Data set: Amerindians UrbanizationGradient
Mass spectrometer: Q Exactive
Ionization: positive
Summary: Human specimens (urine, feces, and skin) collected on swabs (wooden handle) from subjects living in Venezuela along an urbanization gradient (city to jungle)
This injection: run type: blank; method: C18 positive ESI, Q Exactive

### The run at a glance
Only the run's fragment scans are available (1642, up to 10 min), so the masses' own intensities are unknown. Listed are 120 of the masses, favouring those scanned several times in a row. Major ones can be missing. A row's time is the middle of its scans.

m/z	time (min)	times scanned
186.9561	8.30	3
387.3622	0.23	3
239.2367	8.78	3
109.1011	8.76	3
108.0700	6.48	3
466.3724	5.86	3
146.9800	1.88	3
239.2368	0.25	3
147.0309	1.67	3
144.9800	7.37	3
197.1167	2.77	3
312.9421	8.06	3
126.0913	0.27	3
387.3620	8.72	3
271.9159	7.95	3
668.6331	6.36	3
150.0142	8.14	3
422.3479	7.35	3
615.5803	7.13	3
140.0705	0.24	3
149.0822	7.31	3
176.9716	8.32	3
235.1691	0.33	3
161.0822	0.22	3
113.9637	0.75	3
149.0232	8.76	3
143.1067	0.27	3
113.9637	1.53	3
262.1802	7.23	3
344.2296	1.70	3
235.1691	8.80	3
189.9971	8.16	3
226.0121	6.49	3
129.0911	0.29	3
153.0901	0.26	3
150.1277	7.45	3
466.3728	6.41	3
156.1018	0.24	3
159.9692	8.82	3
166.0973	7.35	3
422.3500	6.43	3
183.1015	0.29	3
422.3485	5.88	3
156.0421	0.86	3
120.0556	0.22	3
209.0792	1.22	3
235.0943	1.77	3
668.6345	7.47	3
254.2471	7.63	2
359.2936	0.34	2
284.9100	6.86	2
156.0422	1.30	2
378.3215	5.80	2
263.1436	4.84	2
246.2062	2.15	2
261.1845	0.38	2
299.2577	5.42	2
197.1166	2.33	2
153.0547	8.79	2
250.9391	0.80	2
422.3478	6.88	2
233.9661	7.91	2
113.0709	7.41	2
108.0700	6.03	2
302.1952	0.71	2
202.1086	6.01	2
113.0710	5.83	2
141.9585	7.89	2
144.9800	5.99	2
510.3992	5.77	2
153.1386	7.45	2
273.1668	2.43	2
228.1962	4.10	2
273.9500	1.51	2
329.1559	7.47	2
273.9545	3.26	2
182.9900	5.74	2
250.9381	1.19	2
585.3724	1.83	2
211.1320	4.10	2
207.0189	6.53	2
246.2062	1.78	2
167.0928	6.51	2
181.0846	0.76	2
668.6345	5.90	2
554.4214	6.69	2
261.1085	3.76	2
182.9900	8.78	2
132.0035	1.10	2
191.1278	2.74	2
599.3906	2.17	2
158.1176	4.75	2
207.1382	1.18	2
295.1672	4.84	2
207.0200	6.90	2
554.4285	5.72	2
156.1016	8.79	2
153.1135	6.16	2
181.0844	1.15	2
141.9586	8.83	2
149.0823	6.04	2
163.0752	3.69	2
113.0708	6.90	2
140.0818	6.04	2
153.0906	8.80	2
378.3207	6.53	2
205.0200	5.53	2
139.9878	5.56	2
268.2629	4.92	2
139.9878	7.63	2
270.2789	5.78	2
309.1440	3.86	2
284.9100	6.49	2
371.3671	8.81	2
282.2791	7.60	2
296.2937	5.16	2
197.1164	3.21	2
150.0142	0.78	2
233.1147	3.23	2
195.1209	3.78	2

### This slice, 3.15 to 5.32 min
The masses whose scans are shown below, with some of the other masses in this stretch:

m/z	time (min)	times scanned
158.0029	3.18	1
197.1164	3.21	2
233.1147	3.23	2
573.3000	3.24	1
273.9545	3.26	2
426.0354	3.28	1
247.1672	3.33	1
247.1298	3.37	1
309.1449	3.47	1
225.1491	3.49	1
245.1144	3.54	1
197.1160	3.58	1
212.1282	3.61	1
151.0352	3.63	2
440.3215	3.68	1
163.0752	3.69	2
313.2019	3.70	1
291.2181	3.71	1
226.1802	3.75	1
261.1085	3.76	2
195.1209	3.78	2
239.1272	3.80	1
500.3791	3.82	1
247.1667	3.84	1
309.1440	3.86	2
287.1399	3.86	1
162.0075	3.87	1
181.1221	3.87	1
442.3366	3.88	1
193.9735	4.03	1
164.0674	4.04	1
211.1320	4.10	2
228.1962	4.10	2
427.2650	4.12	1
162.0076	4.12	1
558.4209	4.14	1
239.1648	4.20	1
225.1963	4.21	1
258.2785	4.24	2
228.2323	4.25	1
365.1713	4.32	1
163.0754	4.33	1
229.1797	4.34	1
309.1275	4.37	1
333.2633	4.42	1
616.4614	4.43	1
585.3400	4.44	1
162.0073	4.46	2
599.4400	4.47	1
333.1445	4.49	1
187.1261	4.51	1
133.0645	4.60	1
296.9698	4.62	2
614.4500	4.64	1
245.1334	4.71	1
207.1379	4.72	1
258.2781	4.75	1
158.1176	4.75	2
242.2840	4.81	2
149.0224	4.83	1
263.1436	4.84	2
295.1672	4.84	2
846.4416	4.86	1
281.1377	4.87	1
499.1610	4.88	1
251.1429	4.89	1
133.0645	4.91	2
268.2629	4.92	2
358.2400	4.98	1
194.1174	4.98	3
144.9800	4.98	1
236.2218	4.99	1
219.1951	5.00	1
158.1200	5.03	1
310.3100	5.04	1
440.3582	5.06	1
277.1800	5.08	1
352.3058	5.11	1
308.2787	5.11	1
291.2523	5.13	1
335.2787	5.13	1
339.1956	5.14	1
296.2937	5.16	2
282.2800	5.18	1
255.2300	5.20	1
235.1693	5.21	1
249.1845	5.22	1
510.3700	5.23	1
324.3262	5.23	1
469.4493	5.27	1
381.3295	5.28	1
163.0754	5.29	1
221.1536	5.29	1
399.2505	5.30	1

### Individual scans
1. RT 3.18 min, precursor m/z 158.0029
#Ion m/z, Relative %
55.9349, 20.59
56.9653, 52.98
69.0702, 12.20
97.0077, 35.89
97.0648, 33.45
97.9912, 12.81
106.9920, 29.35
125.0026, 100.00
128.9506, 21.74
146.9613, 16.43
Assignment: Unassigned.

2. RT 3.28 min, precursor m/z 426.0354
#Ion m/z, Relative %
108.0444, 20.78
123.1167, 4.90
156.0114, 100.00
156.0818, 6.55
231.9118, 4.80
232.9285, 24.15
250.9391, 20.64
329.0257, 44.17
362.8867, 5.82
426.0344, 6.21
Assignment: Best ion formula, uncertain: C15H16N5O4S3+.
Peak assignments: 108.0444 C6H6NO+; 156.0114 C6H6NO2S+; 156.0818 C11H10N+; 329.0257 C10H11N5O4S2+•; 426.0344 C15H16N5O4S3+ (precursor)

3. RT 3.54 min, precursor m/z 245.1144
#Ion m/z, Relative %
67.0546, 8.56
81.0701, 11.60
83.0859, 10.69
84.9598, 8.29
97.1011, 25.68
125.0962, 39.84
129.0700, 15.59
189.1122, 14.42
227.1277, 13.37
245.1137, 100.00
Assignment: Best ion formula, uncertain: C13H18NaO3+. Another ion of the same compound would help confirm this.
Peak assignments: 67.0546 C5H7+; 81.0701 C6H9+; 83.0859 C6H11+; 97.1011 C7H13+; 125.0962 C8H13O+; 129.0700 C10H9+; 245.1137 C13H18NaO3+ (precursor)

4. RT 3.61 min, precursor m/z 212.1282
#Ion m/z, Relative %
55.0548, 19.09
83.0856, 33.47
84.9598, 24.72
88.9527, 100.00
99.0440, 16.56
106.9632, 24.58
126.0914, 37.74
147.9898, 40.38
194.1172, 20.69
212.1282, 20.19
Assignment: Best ion formula, uncertain: C11H18NO3+. Some main peaks are unassigned, so the spectrum may be mixed.

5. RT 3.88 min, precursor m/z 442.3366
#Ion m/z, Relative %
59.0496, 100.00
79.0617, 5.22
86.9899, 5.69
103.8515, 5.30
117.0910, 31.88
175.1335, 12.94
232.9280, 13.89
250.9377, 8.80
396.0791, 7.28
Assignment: Likely PPG (7), CC(O)COC(C)COC(C)COC(C)COC(C)COC(C)COC(C)CO (C21H44O8, [M+NH4]+). Likely class: Organooxygen compounds.
Peak assignments: 59.0496 C3H7O+; 117.0910 C6H13O2+; 175.1335 C9H19O3+
Candidates for C21H44O8 [M+NH4]+, with the chance of each: PPG (7), CC(O)COC(C)COC(C)COC(C)COC(C)COC(C)COC(C)CO, p=0.82; CC(O)COCC(C)OCC(C)OCC(C)OCC(C)OCC(C)OCC(C)O, p=0.03; not listed, p=0.15

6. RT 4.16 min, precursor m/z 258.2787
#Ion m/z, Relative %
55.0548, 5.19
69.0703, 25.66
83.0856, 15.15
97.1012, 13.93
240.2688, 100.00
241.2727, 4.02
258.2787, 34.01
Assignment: Likely formula C16H35NO ([M+H]+, ion C16H36NO+).
Peak assignments: 55.0548 C4H7+; 69.0703 C5H9+; 83.0856 C6H11+; 97.1012 C7H13+; 240.2688 C16H34N+ (H2O lost); 258.2787 C16H36NO+ (precursor)
Candidates for C16H35NO [M+H]+, with the chance of each: 1-aminohexadecan-2-ol, CCCCCCCCCCCCCCC(O)CN, p=0.22; CCCCCCCCCCCCC(O)CCCN (in silico), p=0.03; not listed, p=0.75

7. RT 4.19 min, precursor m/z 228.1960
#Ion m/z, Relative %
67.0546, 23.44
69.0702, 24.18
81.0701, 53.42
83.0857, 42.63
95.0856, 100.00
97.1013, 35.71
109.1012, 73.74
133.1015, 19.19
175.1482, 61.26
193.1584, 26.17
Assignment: Ion formula C13H26NO2+; adduct and structure open. Likely class: Fatty Acyls.
Peak assignments: 67.0546 C5H7+; 69.0702 C5H9+; 81.0701 C6H9+; 83.0857 C6H11+; 95.0856 C7H11+; 97.1013 C7H13+; 109.1012 C8H13+; 133.1015 C10H13+; 175.1482 C13H19+ (2 H2O + NH3 lost); 193.1584 C13H21O+ (H2O + NH3 lost)

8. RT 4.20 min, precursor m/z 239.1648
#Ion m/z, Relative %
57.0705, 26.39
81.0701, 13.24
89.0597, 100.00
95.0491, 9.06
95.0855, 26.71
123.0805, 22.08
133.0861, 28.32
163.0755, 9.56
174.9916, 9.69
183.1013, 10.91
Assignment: Ion formula C14H23O3+; adduct and structure open.
Peak assignments: 57.0705 C4H9+; 81.0701 C6H9+; 95.0491 C6H7O+; 95.0855 C7H11+; 123.0805 C8H11O+; 183.1013 C10H15O3+ (C4H8 lost)

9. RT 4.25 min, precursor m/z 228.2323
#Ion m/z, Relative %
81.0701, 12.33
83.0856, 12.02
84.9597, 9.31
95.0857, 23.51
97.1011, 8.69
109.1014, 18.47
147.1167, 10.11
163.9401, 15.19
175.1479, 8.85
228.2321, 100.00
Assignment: Ion formula C14H30NO+; adduct and structure open.
Peak assignments: 81.0701 C6H9+; 83.0856 C6H11+; 95.0857 C7H11+; 97.1011 C7H13+; 109.1014 C8H13+; 228.2321 C14H30NO+ (precursor)

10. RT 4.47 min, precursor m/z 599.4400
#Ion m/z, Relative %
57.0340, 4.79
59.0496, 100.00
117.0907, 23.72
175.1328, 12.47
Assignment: Likely PPG (10), CC(O)COC(C)COC(C)COC(C)COC(C)COC(C)COC(C)COC(C)COC(C)COC(C)CO (C30H62O11, [M+H]+). Likely class: Organooxygen compounds.
Peak assignments: 57.0340 C3H5O+; 59.0496 C3H7O+; 117.0907 C6H13O2+; 175.1328 C9H19O3+
Candidates for C30H62O11 [M+H]+, with the chance of each: PPG (10), CC(O)COC(C)COC(C)COC(C)COC(C)COC(C)COC(C)COC(C)COC(C)COC(C)CO, p=0.72; CC(O)COC(C)COC(C)COC(C)COC(C)COCC(C)OCC(C)OCC(C)OCC(C)OCC(C)O, p=0.05; not listed, p=0.23

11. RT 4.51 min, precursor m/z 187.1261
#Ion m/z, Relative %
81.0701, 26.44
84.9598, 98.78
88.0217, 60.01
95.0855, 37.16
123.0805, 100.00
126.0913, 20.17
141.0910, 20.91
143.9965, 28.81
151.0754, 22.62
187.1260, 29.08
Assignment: Best ion formula, uncertain: C9H19N2S+. The call may need more than this one scan. Some main peaks are unassigned, so the spectrum may be mixed.

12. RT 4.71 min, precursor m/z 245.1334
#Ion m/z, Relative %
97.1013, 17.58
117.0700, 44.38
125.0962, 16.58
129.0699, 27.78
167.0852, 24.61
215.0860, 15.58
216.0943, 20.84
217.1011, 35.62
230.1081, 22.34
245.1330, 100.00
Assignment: Best ion formula, uncertain: C19H17+. This scan alone may not settle the call.
Peak assignments: 117.0700 C9H9+; 129.0699 C10H9+; 167.0852 C13H11+ (C6H6 lost); 215.0860 C17H11+ (C2H6 lost); 216.0943 C17H12+•; 217.1011 C17H13+ (C2H4 lost); 230.1081 C18H14+•; 245.1330 C19H17+ (precursor)

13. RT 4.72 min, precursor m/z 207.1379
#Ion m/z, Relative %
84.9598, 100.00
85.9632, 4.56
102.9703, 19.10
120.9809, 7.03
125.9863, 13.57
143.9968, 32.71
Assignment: Best ion formula, uncertain: C13H19O2+. The call may need more than this one scan. Some main peaks are unassigned, so the spectrum may be mixed.

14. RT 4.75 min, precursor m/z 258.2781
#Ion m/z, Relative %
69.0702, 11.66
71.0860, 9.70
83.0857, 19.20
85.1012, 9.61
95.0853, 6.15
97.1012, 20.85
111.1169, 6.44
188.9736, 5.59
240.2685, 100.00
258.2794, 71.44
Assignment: Likely formula C16H35NO ([M+H]+, ion C16H36NO+).
Peak assignments: 69.0702 C5H9+; 71.0860 C5H11+; 83.0857 C6H11+; 85.1012 C6H13+; 95.0853 C7H11+; 97.1012 C7H13+; 111.1169 C8H15+; 240.2685 C16H34N+ (H2O lost); 258.2794 C16H36NO+ (precursor)
Candidates for C16H35NO [M+H]+, with the chance of each: 1-aminohexadecan-2-ol, CCCCCCCCCCCCCCC(O)CN, p=0.22; CCCCCCCCCCCCC(O)CCCN (in silico), p=0.03; not listed, p=0.75

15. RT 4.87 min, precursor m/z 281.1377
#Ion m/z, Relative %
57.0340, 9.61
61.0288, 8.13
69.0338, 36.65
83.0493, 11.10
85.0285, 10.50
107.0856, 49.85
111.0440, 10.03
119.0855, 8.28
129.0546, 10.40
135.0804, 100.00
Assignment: Ion formula C15H21O5+; adduct and structure open.
Peak assignments: 57.0340 C3H5O+; 61.0288 C2H5O2+; 69.0338 C4H5O+; 83.0493 C5H7O+; 85.0285 C4H5O2+; 107.0856 C8H11+; 111.0440 C6H7O2+; 119.0855 C9H11+; 129.0546 C6H9O3+; 135.0804 C9H11O+
Candidates for C15H22O6 [M+H-H2O]+, with the chance of each: Cc1ccc(C2OC(CO)C(O)C(C(O)CO)O2)cc1C, p=0.27; Cc1ccc(C2OCC(O)C(C(O)C(O)CO)O2)cc1C, p=0.09; Cc1ccc(C2OCC(O)C(C(O)C(O)CO)O2)c(C)c1, p=0.07; not listed, p=0.57

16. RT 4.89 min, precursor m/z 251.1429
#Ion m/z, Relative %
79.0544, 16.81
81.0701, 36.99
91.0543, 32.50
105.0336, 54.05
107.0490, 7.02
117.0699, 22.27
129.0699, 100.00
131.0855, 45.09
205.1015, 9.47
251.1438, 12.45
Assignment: Ion formula C18H19O+; adduct and structure open.
Peak assignments: 79.0544 C6H7+; 81.0701 C6H9+; 91.0543 C7H7+; 105.0336 C7H5O+; 107.0490 C7H7O+; 117.0699 C9H9+; 129.0699 C10H9+; 131.0855 C10H11+; 205.1015 C16H13+ (C2H6O lost); 251.1438 C18H19O+ (precursor)

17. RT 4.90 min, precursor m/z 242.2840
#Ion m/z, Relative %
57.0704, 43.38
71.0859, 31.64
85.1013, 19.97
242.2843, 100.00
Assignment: Ion formula C16H36N+; adduct and structure open. Likely class: Organonitrogen compounds.
Peak assignments: 57.0704 C4H9+; 71.0859 C5H11+; 85.1013 C6H13+; 242.2843 C16H36N+ (precursor)

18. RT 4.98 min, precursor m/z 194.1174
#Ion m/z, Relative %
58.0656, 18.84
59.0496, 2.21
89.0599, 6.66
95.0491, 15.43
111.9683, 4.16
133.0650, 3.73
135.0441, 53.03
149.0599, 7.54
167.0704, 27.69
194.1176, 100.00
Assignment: Ion formula C11H16NO2+; adduct and structure open.
Peak assignments: 58.0656 C3H8N+; 59.0496 C3H7O+; 95.0491 C6H7O+ (C5H9NO lost); 133.0650 C9H9O+ (C2H7NO lost); 135.0441 C8H7O2+ (C3H9N lost); 149.0599 C9H9O2+ (C2H7N lost); 194.1176 C11H16NO2+ (precursor)

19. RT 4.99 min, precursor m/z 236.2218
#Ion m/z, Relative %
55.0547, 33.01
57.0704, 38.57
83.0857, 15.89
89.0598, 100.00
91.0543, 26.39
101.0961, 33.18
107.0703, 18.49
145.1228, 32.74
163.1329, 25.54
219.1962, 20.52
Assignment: Likely 1-[2-(2-butoxyethoxy)ethoxy]butane, CCCCOCCOCCOCCCC (C12H26O3, [M+NH4]+). Likely class: Organooxygen compounds.
Peak assignments: 55.0547 C4H7+; 57.0704 C4H9+ (piece *CCCC); 83.0857 C6H11+; 101.0961 C6H13O+ (piece *CCOCCCC); 107.0703 C4H11O3+; 163.1329 C8H19O3+ (piece *OCCOCCOCCCC); 219.1962 C12H27O3+ (NH3 lost)
Candidates for C12H26O3 [M+NH4]+, with the chance of each: 1-[2-(2-butoxyethoxy)ethoxy]butane, CCCCOCCOCCOCCCC, p=0.75; not listed, p=0.25

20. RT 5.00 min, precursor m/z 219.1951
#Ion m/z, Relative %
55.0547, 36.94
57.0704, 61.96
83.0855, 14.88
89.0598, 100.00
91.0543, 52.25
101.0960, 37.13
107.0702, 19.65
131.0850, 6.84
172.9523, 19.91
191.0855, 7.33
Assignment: Comes out with scan 19, and the two masses fit one molecule, C12H26O3, as [M+NH4]+ there and [M+H]+ here. So this ion is probably C12H27O3+.
Peak assignments: 55.0547 C4H7+; 57.0704 C4H9+; 83.0855 C6H11+; 101.0960 C6H13O+; 107.0702 C4H11O3+
Candidates for C12H26O3 [M+H]+, with the chance of each: 1-[2-(2-butoxyethoxy)ethoxy]butane, CCCCOCCOCCOCCCC, p=0.38; not listed, p=0.62

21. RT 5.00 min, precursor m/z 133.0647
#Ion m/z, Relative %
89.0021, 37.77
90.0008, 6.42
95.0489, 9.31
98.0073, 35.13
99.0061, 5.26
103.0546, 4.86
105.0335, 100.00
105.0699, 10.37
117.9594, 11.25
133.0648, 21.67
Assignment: Ion formula C9H9O+; adduct and structure open.
Peak assignments: 95.0489 C6H7O+ (C3H2 lost); 103.0546 C8H7+ (CH2O lost); 105.0335 C7H5O+ (C2H4 lost); 105.0699 C8H9+ (CO lost); 133.0648 C9H9O+ (precursor)

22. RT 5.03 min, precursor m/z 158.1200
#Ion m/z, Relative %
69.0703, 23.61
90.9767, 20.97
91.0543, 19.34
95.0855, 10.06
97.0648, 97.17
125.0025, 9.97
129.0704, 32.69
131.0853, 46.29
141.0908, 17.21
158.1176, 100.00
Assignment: Best ion formula, uncertain: C8H16NO2+.
Peak assignments: 69.0703 C5H9+ (C3H7NO2 lost); 91.0543 C7H7+; 95.0855 C7H11+ (CH5NO2 lost); 97.0648 C6H9O+ (C2H7NO lost); 141.0908 C8H13O2+ (NH3 lost); 158.1176 C8H16NO2+ (precursor)

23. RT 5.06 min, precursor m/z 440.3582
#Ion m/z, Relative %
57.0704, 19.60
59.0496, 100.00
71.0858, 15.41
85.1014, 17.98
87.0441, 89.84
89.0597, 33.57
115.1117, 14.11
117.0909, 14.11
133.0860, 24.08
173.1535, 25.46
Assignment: Likely formula C22H46O7 ([M+NH4]+, ion C22H50NO7+). Likely class: Organooxygen compounds.
Peak assignments: 57.0704 C4H9+; 59.0496 C3H7O+; 71.0858 C5H11+; 85.1014 C6H13+; 87.0441 C4H7O2+; 89.0597 C4H9O2+; 115.1117 C7H15O+; 117.0909 C6H13O2+; 133.0860 C6H13O3+; 173.1535 C10H21O2+
Candidates for C22H46O7 [M+NH4]+, with the chance of each: CCCCCCCCCCOCCOCCOCCOCCOCCOCCO, p=0.44; CC(C)CCCCCCCOCCOCCOCCOCCOCCOCCO, p=0.07; not listed, p=0.49

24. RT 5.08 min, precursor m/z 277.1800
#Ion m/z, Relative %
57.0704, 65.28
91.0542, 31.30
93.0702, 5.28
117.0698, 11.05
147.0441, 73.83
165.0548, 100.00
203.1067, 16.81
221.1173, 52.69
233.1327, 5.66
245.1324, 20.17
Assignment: Ion formula C17H25O3+; adduct and structure open. Likely class: Cinnamic acids and derivatives.
Peak assignments: 57.0704 C4H9+; 91.0542 C7H7+; 93.0702 C7H9+; 117.0698 C9H9+; 147.0441 C9H7O2+; 165.0548 C9H9O3+; 203.1067 C13H15O2+ (C4H10O lost); 221.1173 C13H17O3+ (C4H8 lost)

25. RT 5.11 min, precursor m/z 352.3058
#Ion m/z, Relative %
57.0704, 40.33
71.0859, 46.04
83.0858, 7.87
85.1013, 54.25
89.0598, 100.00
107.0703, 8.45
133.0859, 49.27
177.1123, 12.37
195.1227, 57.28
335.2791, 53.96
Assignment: Likely formula C18H38O5 ([M+NH4]+, ion C18H42NO5+). Likely class: Organooxygen compounds.
Peak assignments: 57.0704 C4H9+; 71.0859 C5H11+; 83.0858 C6H11+; 85.1013 C6H13+; 107.0703 C4H11O3+; 195.1227 C8H19O5+; 335.2791 C18H39O5+ (NH3 lost)
Candidates for C18H38O5 [M+NH4]+, with the chance of each: 2-[2-[2-(2-decoxyethoxy)ethoxy]ethoxy]ethanol, CCCCCCCCCCOCCOCCOCCOCCO, p=0.37; 2-[2-[2-[2-(8-methylnonoxy)ethoxy]ethoxy]ethoxy]ethanol, CC(C)CCCCCCCOCCOCCOCCOCCO, p=0.05; not listed, p=0.58

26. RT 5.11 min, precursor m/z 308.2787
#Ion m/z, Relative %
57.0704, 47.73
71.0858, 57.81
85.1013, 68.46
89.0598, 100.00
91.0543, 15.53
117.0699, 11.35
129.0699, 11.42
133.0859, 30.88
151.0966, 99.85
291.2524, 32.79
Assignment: Likely formula C16H34O4 ([M+NH4]+, ion C16H38NO4+). Likely class: Organooxygen compounds.
Peak assignments: 57.0704 C4H9+; 71.0858 C5H11+; 85.1013 C6H13+; 91.0543 C7H7+; 151.0966 C6H15O4+; 291.2524 C16H35O4+ (NH3 lost)
Candidates for C16H34O4 [M+NH4]+, with the chance of each: 2-[2-(2-decoxyethoxy)ethoxy]ethanol, CCCCCCCCCCOCCOCCOCCO, p=0.49; 2-[2-[2-(8-methylnonoxy)ethoxy]ethoxy]ethanol, CC(C)CCCCCCCOCCOCCOCCO, p=0.14; 2-[2-[2-(3-methylnonoxy)ethoxy]ethoxy]ethanol, CCCCCCC(C)CCOCCOCCOCCO, p=0.06; 2-[2-[2-(7-methylnonoxy)ethoxy]ethoxy]ethanol, CCC(C)CCCCCCOCCOCCOCCO, p=0.04; not listed, p=0.27

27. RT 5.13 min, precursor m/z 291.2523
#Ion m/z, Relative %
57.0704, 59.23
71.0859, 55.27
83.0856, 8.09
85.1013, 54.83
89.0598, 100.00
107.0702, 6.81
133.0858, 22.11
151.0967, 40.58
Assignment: Appears at about the same time as scan 26, and together they fit one molecule, C16H34O4, as [M+NH4]+ there and [M+H]+ here. Tentatively 2-[2-(2-decoxyethoxy)ethoxy]ethanol, CCCCCCCCCCOCCOCCOCCO or a related isomer (C16H34O4, [M+H]+). Likely class: Organooxygen compounds.
Peak assignments: 57.0704 C4H9+; 71.0859 C5H11+; 83.0856 C6H11+; 85.1013 C6H13+; 107.0702 C4H11O3+; 151.0967 C6H15O4+

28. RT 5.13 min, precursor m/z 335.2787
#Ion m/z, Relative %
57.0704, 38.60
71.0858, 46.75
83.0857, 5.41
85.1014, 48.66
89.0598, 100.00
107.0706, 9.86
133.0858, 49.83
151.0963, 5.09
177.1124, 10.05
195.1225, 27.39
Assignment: Elutes with scan 25, and the two masses fit one molecule, C18H38O5, as [M+NH4]+ there and [M+H]+ here. The ion is then C18H39O5+.
Peak assignments: 57.0704 C4H9+; 71.0858 C5H11+; 83.0857 C6H11+; 85.1014 C6H13+; 107.0706 C4H11O3+; 151.0963 C6H15O4+; 195.1225 C8H19O5+

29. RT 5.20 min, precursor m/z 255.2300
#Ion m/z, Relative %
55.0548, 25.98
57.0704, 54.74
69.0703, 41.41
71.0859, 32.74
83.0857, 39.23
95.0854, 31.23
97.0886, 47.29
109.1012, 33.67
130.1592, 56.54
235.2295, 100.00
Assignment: Ion formula C16H31O2+; adduct and structure open.
Peak assignments: 55.0548 C4H7+; 57.0704 C4H9+; 69.0703 C5H9+; 71.0859 C5H11+; 83.0857 C6H11+; 95.0854 C7H11+; 109.1012 C8H13+

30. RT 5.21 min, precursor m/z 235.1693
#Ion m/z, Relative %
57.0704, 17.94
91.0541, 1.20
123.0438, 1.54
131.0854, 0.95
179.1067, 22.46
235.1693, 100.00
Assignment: Ion formula C15H23O2+; adduct and structure open.
Peak assignments: 57.0704 C4H9+; 91.0541 C7H7+; 123.0438 C7H7O2+; 131.0854 C10H11+; 179.1067 C11H15O2+ (C4H8 lost); 235.1693 C15H23O2+ (precursor)

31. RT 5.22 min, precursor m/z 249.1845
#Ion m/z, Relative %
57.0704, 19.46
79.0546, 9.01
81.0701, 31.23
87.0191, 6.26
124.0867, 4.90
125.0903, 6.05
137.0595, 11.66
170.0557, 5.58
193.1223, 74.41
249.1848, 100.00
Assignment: Likely formula C16H24O2 ([M+H]+, ion C16H25O2+).
Peak assignments: 57.0704 C4H9+; 79.0546 C6H7+; 81.0701 C6H9+; 137.0595 C8H9O2+; 193.1223 C12H17O2+ (C4H8 lost); 249.1848 C16H25O2+ (precursor)
Candidates for C16H24O2 [M+H]+, with the chance of each: 3',5'-Bis(tert-butyl)-4'-hydroxyacetophenone, CC(=O)c1cc(C(C)(C)C)c(O)c(C(C)(C)C)c1, p=0.36; not listed, p=0.64

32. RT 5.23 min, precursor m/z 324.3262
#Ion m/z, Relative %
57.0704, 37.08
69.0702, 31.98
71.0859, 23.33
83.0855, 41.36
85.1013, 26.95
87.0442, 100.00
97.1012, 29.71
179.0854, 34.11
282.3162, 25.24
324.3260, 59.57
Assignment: Best ion formula, uncertain: C21H42NO+. Another ion of the same compound would help confirm this.
Peak assignments: 57.0704 C4H9+; 69.0702 C5H9+; 71.0859 C5H11+; 83.0855 C6H11+; 85.1013 C6H13+; 97.1012 C7H13+; 282.3162 C19H40N+ (C2H2O lost); 324.3260 C21H42NO+ (precursor)

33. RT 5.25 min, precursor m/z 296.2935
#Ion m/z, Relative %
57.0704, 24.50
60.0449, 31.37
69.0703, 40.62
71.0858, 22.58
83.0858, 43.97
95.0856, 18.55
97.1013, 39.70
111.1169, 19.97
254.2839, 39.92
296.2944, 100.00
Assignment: Ion formula C19H38NO+; adduct and structure open.
Peak assignments: 57.0704 C4H9+; 60.0449 C2H6NO+; 69.0703 C5H9+; 71.0858 C5H11+; 83.0858 C6H11+; 95.0856 C7H11+; 97.1013 C7H13+; 111.1169 C8H15+; 254.2839 C17H36N+ (C2H2O lost); 296.2944 C19H38NO+ (precursor)

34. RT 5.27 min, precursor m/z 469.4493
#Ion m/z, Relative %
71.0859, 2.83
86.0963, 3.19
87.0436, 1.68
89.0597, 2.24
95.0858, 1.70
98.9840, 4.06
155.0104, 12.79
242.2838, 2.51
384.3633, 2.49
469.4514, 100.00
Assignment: Fragments with one fitting formula: 95.0858 C7H11+, 89.0597 C4H9O2+, 87.0436 C4H7O2+, 86.0963 C5H12N+, 71.0859 C5H11+. Commonly read as 89.0597 (polyethylene glycol unit), 86.0963 (leucine or isoleucine immonium), though other structures fit.

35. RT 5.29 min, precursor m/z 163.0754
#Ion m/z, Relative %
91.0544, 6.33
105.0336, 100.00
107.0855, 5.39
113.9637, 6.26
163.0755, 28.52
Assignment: Ion formula C10H11O2+; adduct and structure open.
Peak assignments: 91.0544 C7H7+ (C3H4O2 lost); 105.0336 C7H5O+ (C3H6O lost); 107.0855 C8H11+ (C2O2 lost); 163.0755 C10H11O2+ (precursor)

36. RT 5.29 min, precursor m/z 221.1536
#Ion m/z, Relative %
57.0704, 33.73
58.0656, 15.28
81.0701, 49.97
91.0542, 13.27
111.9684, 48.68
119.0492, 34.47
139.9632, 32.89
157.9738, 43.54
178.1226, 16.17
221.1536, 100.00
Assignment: Ion formula C14H21O2+; adduct and structure open.
Peak assignments: 57.0704 C4H9+; 81.0701 C6H9+; 91.0542 C7H7+; 119.0492 C8H7O+; 221.1536 C14H21O2+ (precursor)

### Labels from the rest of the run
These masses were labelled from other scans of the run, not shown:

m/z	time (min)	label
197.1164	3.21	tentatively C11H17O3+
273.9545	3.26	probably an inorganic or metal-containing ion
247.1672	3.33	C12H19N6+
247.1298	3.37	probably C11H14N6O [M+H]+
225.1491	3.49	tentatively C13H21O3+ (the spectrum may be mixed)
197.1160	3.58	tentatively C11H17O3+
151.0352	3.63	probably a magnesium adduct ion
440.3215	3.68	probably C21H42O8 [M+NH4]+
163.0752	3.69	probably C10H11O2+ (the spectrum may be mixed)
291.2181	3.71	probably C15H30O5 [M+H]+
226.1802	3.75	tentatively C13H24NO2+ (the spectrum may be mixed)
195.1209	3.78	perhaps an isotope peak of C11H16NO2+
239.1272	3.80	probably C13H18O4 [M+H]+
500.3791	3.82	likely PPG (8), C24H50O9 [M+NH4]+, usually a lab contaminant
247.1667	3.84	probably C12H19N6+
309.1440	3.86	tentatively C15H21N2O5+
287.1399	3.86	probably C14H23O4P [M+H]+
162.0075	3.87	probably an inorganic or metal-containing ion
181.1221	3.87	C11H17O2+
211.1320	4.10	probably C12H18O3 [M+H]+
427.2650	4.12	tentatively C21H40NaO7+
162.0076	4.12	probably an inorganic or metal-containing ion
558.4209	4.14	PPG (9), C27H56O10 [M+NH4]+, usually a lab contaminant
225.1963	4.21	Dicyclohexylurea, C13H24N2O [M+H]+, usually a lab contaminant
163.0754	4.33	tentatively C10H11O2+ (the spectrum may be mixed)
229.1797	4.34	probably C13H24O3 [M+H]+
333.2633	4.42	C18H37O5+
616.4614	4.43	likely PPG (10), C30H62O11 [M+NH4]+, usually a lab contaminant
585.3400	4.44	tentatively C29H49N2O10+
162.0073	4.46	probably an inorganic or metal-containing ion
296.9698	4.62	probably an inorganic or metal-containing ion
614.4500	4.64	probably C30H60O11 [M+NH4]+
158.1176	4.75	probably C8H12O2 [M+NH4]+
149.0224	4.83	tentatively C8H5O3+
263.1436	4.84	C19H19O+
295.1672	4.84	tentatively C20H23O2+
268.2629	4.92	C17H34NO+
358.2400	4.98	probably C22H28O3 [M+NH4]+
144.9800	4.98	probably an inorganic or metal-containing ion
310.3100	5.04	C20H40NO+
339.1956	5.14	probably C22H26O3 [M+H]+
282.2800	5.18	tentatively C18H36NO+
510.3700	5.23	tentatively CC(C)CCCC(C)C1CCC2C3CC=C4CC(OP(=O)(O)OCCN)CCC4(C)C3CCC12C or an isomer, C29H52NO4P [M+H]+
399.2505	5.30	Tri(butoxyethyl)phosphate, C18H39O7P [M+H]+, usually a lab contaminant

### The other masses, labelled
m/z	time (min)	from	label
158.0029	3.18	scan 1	not assigned
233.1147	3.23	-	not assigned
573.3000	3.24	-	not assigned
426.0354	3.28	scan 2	tentatively C15H16N5O4S3+
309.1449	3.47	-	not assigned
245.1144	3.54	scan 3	tentatively C13H18NaO3+
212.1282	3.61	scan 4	tentatively C11H18NO3+ (the spectrum may be mixed)
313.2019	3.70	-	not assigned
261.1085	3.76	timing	probably [M+Na]+ of the molecule that gives 239.1272 (C13H18O4)
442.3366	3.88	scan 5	likely PPG (7), C21H44O8 [M+NH4]+, usually a lab contaminant
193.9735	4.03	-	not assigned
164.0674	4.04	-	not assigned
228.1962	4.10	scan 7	C13H26NO2+
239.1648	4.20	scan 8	C14H23O3+
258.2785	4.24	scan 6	probably C16H35NO [M+H]+
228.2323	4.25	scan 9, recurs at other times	C14H30NO+ (perhaps background, or a peak's tail)
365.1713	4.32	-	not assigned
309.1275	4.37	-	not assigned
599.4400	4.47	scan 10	likely PPG (10), C30H62O11 [M+H]+, usually a lab contaminant
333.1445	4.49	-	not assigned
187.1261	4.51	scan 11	tentatively C9H19N2S+ (the spectrum may be mixed)
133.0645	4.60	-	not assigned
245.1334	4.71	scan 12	tentatively C19H17+
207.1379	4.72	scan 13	tentatively C13H19O2+ (the spectrum may be mixed)
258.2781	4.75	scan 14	probably C16H35NO [M+H]+
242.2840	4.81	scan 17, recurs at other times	C16H36N+ (perhaps background, or a peak's tail)
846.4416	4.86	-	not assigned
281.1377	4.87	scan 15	C15H21O5+
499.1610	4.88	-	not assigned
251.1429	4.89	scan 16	C18H19O+
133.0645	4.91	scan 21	C9H9O+
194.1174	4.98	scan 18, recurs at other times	C11H16NO2+ (perhaps background, or a peak's tail)
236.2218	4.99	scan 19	likely 1-[2-(2-butoxyethoxy)ethoxy]butane, C12H26O3 [M+NH4]+, usually a lab contaminant
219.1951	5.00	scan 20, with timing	probably [M+H]+ of the molecule that gives 236.2218 (likely 1-[2-(2-butoxyethoxy)ethoxy]butane), usually a lab contaminant
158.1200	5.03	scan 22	tentatively C8H16NO2+
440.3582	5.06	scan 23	probably C22H46O7 [M+NH4]+, in a PEG-type series, so probably a contaminant
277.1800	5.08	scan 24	C17H25O3+
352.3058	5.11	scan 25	probably C18H38O5 [M+NH4]+, in a PEG-type series, so probably a contaminant
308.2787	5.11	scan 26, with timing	probably [M+NH4]+ of the molecule that gives 291.2523 (tentatively 2-[2-(2-decoxyethoxy)ethoxy]ethanol or an isomer), usually a lab contaminant
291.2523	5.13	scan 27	tentatively 2-[2-(2-decoxyethoxy)ethoxy]ethanol or an isomer, C16H34O4 [M+H]+, usually a lab contaminant
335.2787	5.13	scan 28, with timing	probably [M+H]+ of the molecule that gives 352.3058 (C18H38O5), in a PEG-type series, so probably a contaminant
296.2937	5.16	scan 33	C19H38NO+
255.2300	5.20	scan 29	C16H31O2+
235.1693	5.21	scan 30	C15H23O2+
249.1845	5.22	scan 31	probably C16H24O2 [M+H]+
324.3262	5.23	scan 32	tentatively C21H42NO+
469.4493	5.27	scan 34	not assigned
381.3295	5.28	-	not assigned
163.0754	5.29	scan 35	C10H11O2+
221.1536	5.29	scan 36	C14H21O2+

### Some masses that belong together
- At 3.80 min, 2 masses probably come from one molecule, C13H18O4: 239.1272 [M+H]+ and 261.1085 [M+Na]+.
- At 4.99 min, 2 masses probably come from one molecule, likely 1-[2-(2-butoxyethoxy)ethoxy]butane (C12H26O3), usually a lab contaminant: 236.2218 [M+NH4]+ and 219.1951 [M+H]+.
- At 5.11 min, 2 masses probably come from one molecule, C18H38O5, in a PEG-type series, so probably a contaminant: 352.3058 [M+NH4]+ and 335.2787 [M+H]+.
- At 5.13 min, 2 masses probably come from one molecule, tentatively 2-[2-(2-decoxyethoxy)ethoxy]ethanol or an isomer (C16H34O4), usually a lab contaminant: 291.2523 [M+H]+ and 308.2787 [M+NH4]+.